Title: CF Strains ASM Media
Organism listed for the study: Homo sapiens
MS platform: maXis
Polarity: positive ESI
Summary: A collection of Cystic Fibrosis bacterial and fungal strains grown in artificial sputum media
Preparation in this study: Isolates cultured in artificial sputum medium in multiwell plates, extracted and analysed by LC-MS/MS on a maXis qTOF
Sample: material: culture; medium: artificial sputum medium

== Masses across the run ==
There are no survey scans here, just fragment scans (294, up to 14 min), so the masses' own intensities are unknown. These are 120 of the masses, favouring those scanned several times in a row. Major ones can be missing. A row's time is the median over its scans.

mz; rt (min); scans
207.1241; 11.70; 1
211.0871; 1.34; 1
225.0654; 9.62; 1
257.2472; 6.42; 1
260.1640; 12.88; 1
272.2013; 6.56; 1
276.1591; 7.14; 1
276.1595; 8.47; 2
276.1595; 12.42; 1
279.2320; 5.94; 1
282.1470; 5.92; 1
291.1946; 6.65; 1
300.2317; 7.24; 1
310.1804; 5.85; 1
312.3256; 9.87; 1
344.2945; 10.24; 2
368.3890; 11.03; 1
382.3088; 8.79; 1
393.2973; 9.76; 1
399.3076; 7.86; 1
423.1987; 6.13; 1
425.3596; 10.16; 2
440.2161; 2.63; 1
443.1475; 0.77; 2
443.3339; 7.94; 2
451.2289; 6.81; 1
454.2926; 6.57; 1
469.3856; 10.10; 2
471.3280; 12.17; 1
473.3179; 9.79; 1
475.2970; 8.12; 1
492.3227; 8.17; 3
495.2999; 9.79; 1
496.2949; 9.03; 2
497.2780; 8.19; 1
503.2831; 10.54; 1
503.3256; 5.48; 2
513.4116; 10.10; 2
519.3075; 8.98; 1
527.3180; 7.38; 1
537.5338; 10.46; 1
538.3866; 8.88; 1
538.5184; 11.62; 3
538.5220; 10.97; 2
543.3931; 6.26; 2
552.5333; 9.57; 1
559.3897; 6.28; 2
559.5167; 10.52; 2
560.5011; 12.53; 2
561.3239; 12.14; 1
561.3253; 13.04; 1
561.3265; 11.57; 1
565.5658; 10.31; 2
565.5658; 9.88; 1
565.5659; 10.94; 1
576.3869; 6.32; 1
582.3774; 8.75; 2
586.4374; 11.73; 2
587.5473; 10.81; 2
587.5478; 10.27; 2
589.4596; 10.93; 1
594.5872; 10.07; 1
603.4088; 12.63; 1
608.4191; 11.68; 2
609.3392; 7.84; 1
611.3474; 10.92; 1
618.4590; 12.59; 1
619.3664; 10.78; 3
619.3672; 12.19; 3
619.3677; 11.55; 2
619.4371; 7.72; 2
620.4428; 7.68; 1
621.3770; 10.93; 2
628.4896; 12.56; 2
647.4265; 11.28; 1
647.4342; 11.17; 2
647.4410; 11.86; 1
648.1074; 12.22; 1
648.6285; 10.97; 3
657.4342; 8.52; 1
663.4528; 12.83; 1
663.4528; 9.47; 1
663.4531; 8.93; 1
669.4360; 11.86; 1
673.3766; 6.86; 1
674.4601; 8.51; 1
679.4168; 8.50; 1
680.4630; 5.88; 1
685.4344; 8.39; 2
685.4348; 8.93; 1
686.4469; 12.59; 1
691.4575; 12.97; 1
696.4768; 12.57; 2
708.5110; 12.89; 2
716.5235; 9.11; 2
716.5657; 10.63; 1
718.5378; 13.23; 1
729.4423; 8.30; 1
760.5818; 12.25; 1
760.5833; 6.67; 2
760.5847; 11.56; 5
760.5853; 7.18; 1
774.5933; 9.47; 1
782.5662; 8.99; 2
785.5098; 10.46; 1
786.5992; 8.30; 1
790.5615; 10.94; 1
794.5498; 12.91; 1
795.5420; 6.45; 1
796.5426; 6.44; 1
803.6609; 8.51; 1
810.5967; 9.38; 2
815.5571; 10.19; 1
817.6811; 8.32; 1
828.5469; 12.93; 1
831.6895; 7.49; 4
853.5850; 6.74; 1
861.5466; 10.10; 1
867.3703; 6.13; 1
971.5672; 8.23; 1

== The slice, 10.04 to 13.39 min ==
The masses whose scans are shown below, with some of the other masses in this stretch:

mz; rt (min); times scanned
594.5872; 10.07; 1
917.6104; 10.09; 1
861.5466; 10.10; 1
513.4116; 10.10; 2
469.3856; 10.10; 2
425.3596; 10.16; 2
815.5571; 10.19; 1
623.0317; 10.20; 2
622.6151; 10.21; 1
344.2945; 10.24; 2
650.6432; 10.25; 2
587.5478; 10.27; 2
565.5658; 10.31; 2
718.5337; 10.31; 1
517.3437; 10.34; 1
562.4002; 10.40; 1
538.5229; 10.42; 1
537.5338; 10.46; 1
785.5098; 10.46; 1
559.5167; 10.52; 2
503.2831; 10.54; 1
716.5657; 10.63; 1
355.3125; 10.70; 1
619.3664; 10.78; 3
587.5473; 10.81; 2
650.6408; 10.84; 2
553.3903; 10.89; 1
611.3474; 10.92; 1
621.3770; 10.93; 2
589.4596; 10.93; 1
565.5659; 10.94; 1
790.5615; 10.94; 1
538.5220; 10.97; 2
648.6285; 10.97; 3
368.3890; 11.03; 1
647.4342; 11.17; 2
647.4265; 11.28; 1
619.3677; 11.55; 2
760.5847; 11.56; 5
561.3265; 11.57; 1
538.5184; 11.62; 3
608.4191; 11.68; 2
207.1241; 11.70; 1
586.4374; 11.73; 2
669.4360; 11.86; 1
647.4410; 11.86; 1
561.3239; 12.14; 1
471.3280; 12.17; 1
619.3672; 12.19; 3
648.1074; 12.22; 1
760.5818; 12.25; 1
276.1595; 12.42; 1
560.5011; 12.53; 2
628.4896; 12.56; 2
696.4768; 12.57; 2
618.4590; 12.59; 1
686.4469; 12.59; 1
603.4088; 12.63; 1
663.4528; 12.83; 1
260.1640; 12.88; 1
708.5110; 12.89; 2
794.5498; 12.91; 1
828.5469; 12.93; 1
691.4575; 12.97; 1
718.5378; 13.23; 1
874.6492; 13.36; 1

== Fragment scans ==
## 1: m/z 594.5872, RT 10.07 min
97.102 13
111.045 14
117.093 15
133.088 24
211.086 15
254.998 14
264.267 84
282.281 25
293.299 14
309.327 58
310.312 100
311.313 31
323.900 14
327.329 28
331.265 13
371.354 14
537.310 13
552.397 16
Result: By mass alone: 111.045 C6H7O2+, 97.102 C7H13+.

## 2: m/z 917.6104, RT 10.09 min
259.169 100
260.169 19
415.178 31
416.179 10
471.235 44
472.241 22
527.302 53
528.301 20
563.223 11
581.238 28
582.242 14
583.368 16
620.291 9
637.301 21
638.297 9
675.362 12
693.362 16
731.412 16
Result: Likely CC(C)(C)c1cc(CCC(=O)OCC(CO)(COC(=O)CCc2cc(C(C)(C)C)c(O)c(C(C)(C)C)c2)COC(=O)CCc2cc(C(C)(C)C)c(O)c(C(C)(C)C)c2)cc(C(C)(C)C)c1O (C56H84O10, [M+H]+). Confidence 0.70.
Candidates for C56H84O10 [M+H]+, with the chance of each: CC(C)(C)c1cc(CCC(=O)OCC(CO)(COC(=O)CCc2cc(C(C)(C)C)c(O)c(C(C)(C)C)c2)COC(=O)CCc2cc(C(C)(C)C)c(O)c(C(C)(C)C)c2)cc(C(C)(C)C)c1O: 0.70; not listed: 0.30
Annotated peaks: 259.169 C17H23O2+; 415.178 C23H27O7+; 527.302 C31H43O7+; 581.238 C32H37O10+; 583.368 C35H51O7+; 637.301 C36H45O10+; 693.362 C40H53O10+; 731.412 C44H59O9+

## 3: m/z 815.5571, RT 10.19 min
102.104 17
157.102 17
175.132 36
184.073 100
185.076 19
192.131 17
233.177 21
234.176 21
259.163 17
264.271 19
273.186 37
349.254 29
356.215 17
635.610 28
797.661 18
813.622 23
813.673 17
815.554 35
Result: By mass alone: 157.102 C12H13+, 102.104 C4H12N3+.

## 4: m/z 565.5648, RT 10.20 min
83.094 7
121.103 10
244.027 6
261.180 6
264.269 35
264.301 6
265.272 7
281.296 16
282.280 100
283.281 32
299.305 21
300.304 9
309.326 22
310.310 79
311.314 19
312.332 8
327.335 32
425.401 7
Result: Tentatively N-[2-(hexadecanoylamino)ethyl]octadecanamide, CCCCCCCCCCCCCCCCCC(=O)NCCNC(=O)CCCCCCCCCCCCCCC or a related isomer (C36H72N2O2, [M+H]+). Confidence 0.70.
Annotated peaks: 264.269 C18H34N+; 281.296 C18H37N2+; 282.280 C18H36NO+; 299.305 C18H39N2O+; 309.326 C20H41N2+; 310.310 C20H40NO+; 327.335 C20H43N2O+

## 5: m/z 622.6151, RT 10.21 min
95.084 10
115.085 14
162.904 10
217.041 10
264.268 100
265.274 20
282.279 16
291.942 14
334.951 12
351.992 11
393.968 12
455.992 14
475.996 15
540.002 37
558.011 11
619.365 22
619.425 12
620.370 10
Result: Lipid: Cer 18:1;O2/22:0 (C40H79NO3, [M+H]+).
Annotated peaks: 264.268 C18H34N+; 282.279 C18H36NO+

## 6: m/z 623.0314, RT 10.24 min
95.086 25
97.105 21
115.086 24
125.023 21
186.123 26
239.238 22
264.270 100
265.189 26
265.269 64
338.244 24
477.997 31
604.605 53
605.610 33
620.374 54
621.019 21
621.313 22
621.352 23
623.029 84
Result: By mass alone: 115.086 C5H11N2O+, 95.086 C7H11+.

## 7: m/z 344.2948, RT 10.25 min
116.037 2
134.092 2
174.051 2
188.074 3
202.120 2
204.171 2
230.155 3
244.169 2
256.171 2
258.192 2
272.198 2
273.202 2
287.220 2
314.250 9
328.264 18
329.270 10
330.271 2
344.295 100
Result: Best ion formula, uncertain: C23H38NO+. Confidence 0.81.
Annotated peaks: 230.155 C15H20NO+; 244.169 C16H22NO+; 314.250 C21H32NO+ (loss of C2H6); 328.264 C22H34NO+ (loss of CH4); 344.295 precursor

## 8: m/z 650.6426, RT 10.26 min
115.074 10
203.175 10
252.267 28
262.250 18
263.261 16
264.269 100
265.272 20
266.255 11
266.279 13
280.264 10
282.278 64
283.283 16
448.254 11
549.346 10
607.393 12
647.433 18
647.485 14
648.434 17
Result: ceramide; Cer 18:1;O2/24:0; C42H83NO3; [M+H]+. Double-bond positions are not determined.
Annotated peaks: 252.267 C17H34N+; 264.269 C18H34N+; 280.264 C18H34NO+; 282.278 C18H36NO+

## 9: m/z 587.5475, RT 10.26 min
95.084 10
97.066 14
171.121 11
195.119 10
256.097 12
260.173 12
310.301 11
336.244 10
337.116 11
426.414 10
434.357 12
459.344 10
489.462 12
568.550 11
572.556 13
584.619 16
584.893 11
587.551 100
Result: Elutes with scan 4, and together they fit one molecule, C36H72N2O2, as [M+H]+ there and [M+Na]+ here. So this ion is probably C36H72N2NaO2+.

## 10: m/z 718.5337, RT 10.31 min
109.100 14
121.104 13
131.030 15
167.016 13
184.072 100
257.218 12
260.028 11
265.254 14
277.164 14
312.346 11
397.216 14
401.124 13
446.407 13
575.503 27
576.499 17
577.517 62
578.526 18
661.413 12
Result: Best ion formula, uncertain: C39H77NO8P+. Confidence 0.74.
Annotated peaks: 109.100 C8H13+; 265.254 C18H33O+; 575.503 C37H67O4+; 576.499 C36H66NO4+; 577.517 C37H69O4+; 578.526 C33H73NO4P+

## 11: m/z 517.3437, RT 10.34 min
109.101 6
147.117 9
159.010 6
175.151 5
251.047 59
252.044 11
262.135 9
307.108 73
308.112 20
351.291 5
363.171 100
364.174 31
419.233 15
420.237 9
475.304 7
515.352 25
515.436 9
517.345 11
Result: Ion C31H50O4P+, likely [M+H]+ of C31H49O4P; structure open. Confidence 0.90. Likely class: Organic phosphoric acids and derivatives.
Candidates for C31H49O4P [M+H]+, with the chance of each: CC(C)OP(=O)(Oc1ccc(C(C)(C)C)cc1C(C)(C)C)Oc1ccc(C(C)(C)C)cc1C(C)(C)C (in silico): 0.14; CCCOP(=O)(Oc1ccc(C(C)(C)C)cc1C(C)(C)C)Oc1ccc(C(C)(C)C)cc1C(C)(C)C (in silico): 0.06; not listed: 0.80
Annotated peaks: 109.101 C8H13+; 147.117 C11H15+; 251.047 C12H12O4P+; 307.108 C16H20O4P+; 363.171 C20H28O4P+; 419.233 C24H36O4P+ (loss of C7H14); 517.345 precursor

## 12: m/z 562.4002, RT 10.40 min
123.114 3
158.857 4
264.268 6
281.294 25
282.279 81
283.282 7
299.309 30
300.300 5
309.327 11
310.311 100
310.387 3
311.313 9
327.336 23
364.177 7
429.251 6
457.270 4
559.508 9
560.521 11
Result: Best ion formula, uncertain: C33H57NO4P+. Confidence 0.52.
Candidates for C33H53O4P [M+NH4]+, with the chance of each: bis(2,4-ditert-butylphenyl) pentyl phosphate, CCCCCOP(=O)(Oc1ccc(C(C)(C)C)cc1C(C)(C)C)Oc1ccc(C(C)(C)C)cc1C(C)(C)C: 0.12; not listed: 0.88
Annotated peaks: 264.268 C18H34N+; 282.279 C18H36NO+; 310.311 C20H40NO+

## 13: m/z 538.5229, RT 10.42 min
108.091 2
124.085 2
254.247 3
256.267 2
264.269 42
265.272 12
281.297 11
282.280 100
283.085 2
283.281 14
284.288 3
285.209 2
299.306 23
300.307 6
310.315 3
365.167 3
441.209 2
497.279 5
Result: A weak lead: Cer 34:1;O2, C34H67NO3, [M+H]+. A better scan would help confirm this. Confidence 0.70.
Annotated peaks: 264.269 C18H34N+; 282.280 C18H36NO+

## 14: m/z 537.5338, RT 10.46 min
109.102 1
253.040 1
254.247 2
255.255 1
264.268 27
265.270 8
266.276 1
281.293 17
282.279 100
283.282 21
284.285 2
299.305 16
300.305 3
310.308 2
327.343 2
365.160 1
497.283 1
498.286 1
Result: Best ion formula, uncertain: C34H69N2O2+. Confidence 0.63.
Candidates for C34H68N2O2 [M+H]+, with the chance of each: N-[2-(hexadecanoylamino)ethyl]hexadecanamide, CCCCCCCCCCCCCCCC(=O)NCCNC(=O)CCCCCCCCCCCCCCC: 0.33; N-(2-aminoethyl)-N-hexadecanoylhexadecanamide, CCCCCCCCCCCCCCCC(=O)N(CCN)C(=O)CCCCCCCCCCCCCCC: 0.04; not listed: 0.63
Annotated peaks: 264.268 C18H34N+; 281.293 C18H37N2+; 282.279 C18H36NO+; 299.305 C18H39N2O+

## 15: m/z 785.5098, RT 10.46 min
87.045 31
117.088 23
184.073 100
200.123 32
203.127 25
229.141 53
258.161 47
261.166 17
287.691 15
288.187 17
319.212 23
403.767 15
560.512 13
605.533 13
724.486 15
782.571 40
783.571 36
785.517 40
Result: A weak lead: PS 35:5, C41H70NO10P, [M+NH4]+. Confidence 0.57.
Annotated peaks: 87.045 C4H7O2+; 184.073 C5H15NO4P+; 203.127 C10H19O4+

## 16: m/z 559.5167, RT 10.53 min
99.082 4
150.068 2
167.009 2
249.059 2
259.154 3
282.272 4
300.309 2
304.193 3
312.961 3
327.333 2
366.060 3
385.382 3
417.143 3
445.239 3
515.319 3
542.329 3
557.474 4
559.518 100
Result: Composition C34H68N2NaO2+; not identified further. This ion alone may not settle the call.

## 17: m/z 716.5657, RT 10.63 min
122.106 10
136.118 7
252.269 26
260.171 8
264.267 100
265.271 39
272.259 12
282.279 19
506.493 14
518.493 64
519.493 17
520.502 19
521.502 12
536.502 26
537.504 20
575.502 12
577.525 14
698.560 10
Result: A weak lead: HexCer 34:1;O3, C40H77NO9, [M+H]+. Confidence 0.69.
Annotated peaks: 252.269 C17H34N+; 264.267 C18H34N+; 272.259 C16H34NO2+; 282.279 C18H36NO+; 506.493 C33H64NO2+; 518.493 C34H64NO2+; 536.502 C34H66NO3+; 537.504 C38H65O+; 575.502 C37H67O4+; 698.560 C40H76NO8+ (loss of H2O)

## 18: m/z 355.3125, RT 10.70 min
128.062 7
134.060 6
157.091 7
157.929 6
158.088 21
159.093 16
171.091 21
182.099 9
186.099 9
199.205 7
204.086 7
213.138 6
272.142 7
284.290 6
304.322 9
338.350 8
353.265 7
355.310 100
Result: Best ion formula, uncertain: C24H39N2+.

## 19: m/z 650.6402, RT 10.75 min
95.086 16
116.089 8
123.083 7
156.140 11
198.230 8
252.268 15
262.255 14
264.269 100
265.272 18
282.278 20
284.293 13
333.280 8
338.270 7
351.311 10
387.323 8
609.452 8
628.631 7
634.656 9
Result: A weak lead: Cer 42:1;O2, C42H83NO3, [M+H]+. A better scan would help confirm this. Confidence 0.66.
Annotated peaks: 95.086 C7H11+; 252.268 C17H34N+; 262.255 C18H32N+; 264.269 C18H34N+; 282.278 C18H36NO+; 284.293 C18H38NO+; 333.280 C22H37O2+

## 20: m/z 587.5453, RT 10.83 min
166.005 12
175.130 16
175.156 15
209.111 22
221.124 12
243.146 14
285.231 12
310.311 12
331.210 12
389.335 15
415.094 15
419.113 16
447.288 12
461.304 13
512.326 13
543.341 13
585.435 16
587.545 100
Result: Composition C36H72N2NaO2+; not identified further. This ion alone may not settle the call.

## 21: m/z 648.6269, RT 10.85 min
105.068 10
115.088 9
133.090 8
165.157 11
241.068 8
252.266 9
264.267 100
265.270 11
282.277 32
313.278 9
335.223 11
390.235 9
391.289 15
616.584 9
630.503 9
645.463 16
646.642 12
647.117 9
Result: The fragments point to ceramide: Cer 18:1;O2/24:1, C42H81NO3, [M+H]+.
Annotated peaks: 264.267 C18H34N+; 282.277 C18H36NO+

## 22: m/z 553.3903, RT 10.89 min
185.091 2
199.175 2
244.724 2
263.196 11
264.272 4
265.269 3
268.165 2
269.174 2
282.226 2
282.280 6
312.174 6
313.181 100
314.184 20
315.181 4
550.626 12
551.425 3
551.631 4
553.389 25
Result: Best ion formula, uncertain: C30H58NaO5S+. Confidence 0.67.
Candidates for C30H58O5S [M+Na]+, with the chance of each: Didodecyl 3,3'-sulphinylbispropionate, CCCCCCCCCCCCOC(=O)CC[S+]([O-])CCC(=O)OCCCCCCCCCCCC: 0.35; not listed: 0.65
Annotated peaks: 263.196 C15H28NaO2+; 553.389 precursor

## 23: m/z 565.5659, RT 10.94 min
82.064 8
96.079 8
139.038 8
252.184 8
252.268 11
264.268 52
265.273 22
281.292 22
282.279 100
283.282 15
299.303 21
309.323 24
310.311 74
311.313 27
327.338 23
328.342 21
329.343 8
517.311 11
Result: Best ion formula, uncertain: C36H73N2O2+. A better scan would help confirm this. Confidence 0.80.
Candidates for C36H72N2O2 [M+H]+, with the chance of each: N-[2-(hexadecanoylamino)ethyl]octadecanamide, CCCCCCCCCCCCCCCCCC(=O)NCCNC(=O)CCCCCCCCCCCCCCC: 0.15; N-[4-(hexadecanoylamino)butyl]hexadecanamide, CCCCCCCCCCCCCCCC(=O)NCCCCNC(=O)CCCCCCCCCCCCCCC: 0.03; not listed: 0.82
Annotated peaks: 82.064 C5H8N+; 252.268 C17H34N+; 264.268 C18H34N+; 282.279 C18H36NO+; 299.303 C18H39N2O+; 310.311 C20H40NO+; 327.338 C20H43N2O+

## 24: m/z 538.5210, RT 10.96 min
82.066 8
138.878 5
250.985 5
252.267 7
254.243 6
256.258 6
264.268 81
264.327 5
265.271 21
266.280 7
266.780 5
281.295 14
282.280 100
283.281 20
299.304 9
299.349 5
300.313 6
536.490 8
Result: Fragments are those of a ceramide. Mass fits Cer 18:1;O2/16:0, C34H67NO3, as [M+H]+. Double-bond positions are not determined.
Annotated peaks: 82.066 C5H8N+; 252.267 C17H34N+; 264.268 C18H34N+; 282.280 C18H36NO+

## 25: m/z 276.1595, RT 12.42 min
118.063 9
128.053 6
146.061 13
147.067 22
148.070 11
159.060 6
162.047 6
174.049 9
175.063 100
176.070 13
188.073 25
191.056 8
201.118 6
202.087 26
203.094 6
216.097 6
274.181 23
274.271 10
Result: Ion C16H22NO3+, likely [M+H]+ of C16H21NO3; structure open. Confidence 0.94.
Annotated peaks: 146.061 C9H8NO+; 176.070 C10H10NO2+; 202.087 C12H12NO2+ (loss of C4H10O)

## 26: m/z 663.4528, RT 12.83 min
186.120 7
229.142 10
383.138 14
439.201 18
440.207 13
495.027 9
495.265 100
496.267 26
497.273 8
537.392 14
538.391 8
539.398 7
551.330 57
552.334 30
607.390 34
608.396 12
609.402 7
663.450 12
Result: [M+H]+ of C42H63O4P. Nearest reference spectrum Tris(2,4-di-tert-butylphenyl)phosphate, CC(C)(C)c1ccc(OP(=O)(Oc2ccc(C(C)(C)C)cc2C(C)(C)C)Oc2ccc(C(C)(C)C)cc2C(C)(C)C)c(C(C)(C)C)c1; the fit is partial, so an isomer is as likely.
Annotated peaks: 383.138 C22H24O4P+; 439.201 C26H32O4P+; 495.265 C30H40O4P+; 551.330 C34H48O4P+; 607.390 C38H56O4P+ (loss of C4H8); 609.402 C38H58O4P+ (loss of C4H6); 663.450 precursor

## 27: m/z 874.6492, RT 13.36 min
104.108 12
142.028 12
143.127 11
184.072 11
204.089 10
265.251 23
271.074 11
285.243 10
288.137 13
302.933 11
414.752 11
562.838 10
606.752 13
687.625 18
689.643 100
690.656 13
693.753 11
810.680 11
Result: phosphatidylserine; PS 42:1; C48H92NO10P; [M+H]+.
Annotated peaks: 265.251 C18H33O+; 285.243 C17H33O3+; 689.643 C45H85O4+; 690.656 C41H89NO4P+

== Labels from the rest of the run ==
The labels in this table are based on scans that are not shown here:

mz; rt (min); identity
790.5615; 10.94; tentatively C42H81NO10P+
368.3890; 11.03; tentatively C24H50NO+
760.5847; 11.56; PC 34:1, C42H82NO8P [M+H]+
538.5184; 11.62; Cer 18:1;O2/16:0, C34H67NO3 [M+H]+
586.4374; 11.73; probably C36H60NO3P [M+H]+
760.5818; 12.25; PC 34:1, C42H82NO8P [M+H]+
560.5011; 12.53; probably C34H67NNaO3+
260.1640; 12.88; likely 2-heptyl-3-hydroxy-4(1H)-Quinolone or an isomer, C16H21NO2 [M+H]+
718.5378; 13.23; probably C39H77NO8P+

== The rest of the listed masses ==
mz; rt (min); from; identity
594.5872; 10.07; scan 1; not assigned
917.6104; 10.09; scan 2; likely CC(C)(C)c1cc(CCC(=O)OCC(CO)(COC(=O)CCc2cc(C(C)(C)C)c(O)c(C(C)(C)C)c2)COC(=O)CCc2cc(C(C)(C)C)c(O)c(C(C)(C)C)c2)cc(C(C)(C)C)c1O, C56H84O10 [M+H]+, usually a lab contaminant
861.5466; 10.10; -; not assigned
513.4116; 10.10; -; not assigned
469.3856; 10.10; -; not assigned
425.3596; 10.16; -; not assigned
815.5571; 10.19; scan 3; not assigned
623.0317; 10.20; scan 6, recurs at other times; not assigned (perhaps background, or a peak's tail)
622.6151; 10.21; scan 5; Cer 18:1;O2/22:0, C40H79NO3 [M+H]+
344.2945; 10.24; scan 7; tentatively C23H38NO+
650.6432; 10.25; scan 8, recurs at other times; Cer 18:1;O2/24:0, C42H83NO3 [M+H]+ (perhaps background, or a peak's tail)
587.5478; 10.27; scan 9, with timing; probably [M+Na]+ of the molecule that gives 565.5658 (tentatively N-[2-(hexadecanoylamino)ethyl]octadecanamide or an isomer), usually a lab contaminant
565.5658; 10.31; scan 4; tentatively N-[2-(hexadecanoylamino)ethyl]octadecanamide or an isomer, C36H72N2O2 [M+H]+, usually a lab contaminant
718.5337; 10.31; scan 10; tentatively C39H77NO8P+
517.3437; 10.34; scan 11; probably C31H49O4P [M+H]+
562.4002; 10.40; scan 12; tentatively C33H57NO4P+
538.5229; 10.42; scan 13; tentatively Cer 34:1;O2, C34H67NO3 [M+H]+
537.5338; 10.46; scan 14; tentatively C34H69N2O2+
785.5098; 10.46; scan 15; tentatively PS 35:5, C41H70NO10P [M+NH4]+
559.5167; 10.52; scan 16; probably C34H68N2NaO2+
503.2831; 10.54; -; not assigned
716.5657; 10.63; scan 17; tentatively HexCer 34:1;O3, C40H77NO9 [M+H]+
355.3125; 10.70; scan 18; tentatively C24H39N2+
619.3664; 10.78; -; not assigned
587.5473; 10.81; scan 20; probably C36H72N2NaO2+
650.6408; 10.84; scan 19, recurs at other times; tentatively Cer 42:1;O2, C42H83NO3 [M+H]+ (perhaps background, or a peak's tail)
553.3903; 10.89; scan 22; tentatively C30H58NaO5S+
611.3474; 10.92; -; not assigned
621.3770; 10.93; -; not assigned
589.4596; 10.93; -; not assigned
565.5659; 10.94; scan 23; tentatively C36H73N2O2+
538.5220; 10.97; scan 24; Cer 18:1;O2/16:0, C34H67NO3 [M+H]+
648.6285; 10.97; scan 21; Cer 18:1;O2/24:1, C42H81NO3 [M+H]+
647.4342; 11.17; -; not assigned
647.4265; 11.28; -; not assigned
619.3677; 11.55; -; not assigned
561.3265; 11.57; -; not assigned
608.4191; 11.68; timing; probably [M+Na]+ of the molecule that gives 586.4374 (C36H60NO3P)
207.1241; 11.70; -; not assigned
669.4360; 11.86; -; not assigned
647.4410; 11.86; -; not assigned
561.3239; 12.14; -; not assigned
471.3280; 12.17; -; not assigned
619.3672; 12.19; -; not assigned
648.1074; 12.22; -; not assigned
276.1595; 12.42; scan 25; probably C16H21NO3 [M+H]+
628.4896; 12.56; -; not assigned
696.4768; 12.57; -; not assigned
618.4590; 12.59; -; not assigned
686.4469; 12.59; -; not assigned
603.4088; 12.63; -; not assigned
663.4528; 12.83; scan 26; tentatively Tris(2,4-di-tert-butylphenyl)phosphate or an isomer, C42H63O4P [M+H]+, usually a lab contaminant
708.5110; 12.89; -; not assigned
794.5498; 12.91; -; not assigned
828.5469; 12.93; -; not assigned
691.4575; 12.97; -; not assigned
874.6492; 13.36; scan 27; PS 42:1, C48H92NO10P [M+H]+

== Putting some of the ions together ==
- At 10.31 min, 2 masses probably come from one molecule, tentatively N-[2-(hexadecanoylamino)ethyl]octadecanamide or an isomer (C36H72N2O2), usually a lab contaminant: 565.5658 [M+H]+ and 587.5478 [M+Na]+.
- At 11.73 min, 2 masses probably come from one molecule, C36H60NO3P: 586.4374 [M+H]+ and 608.4191 [M+Na]+.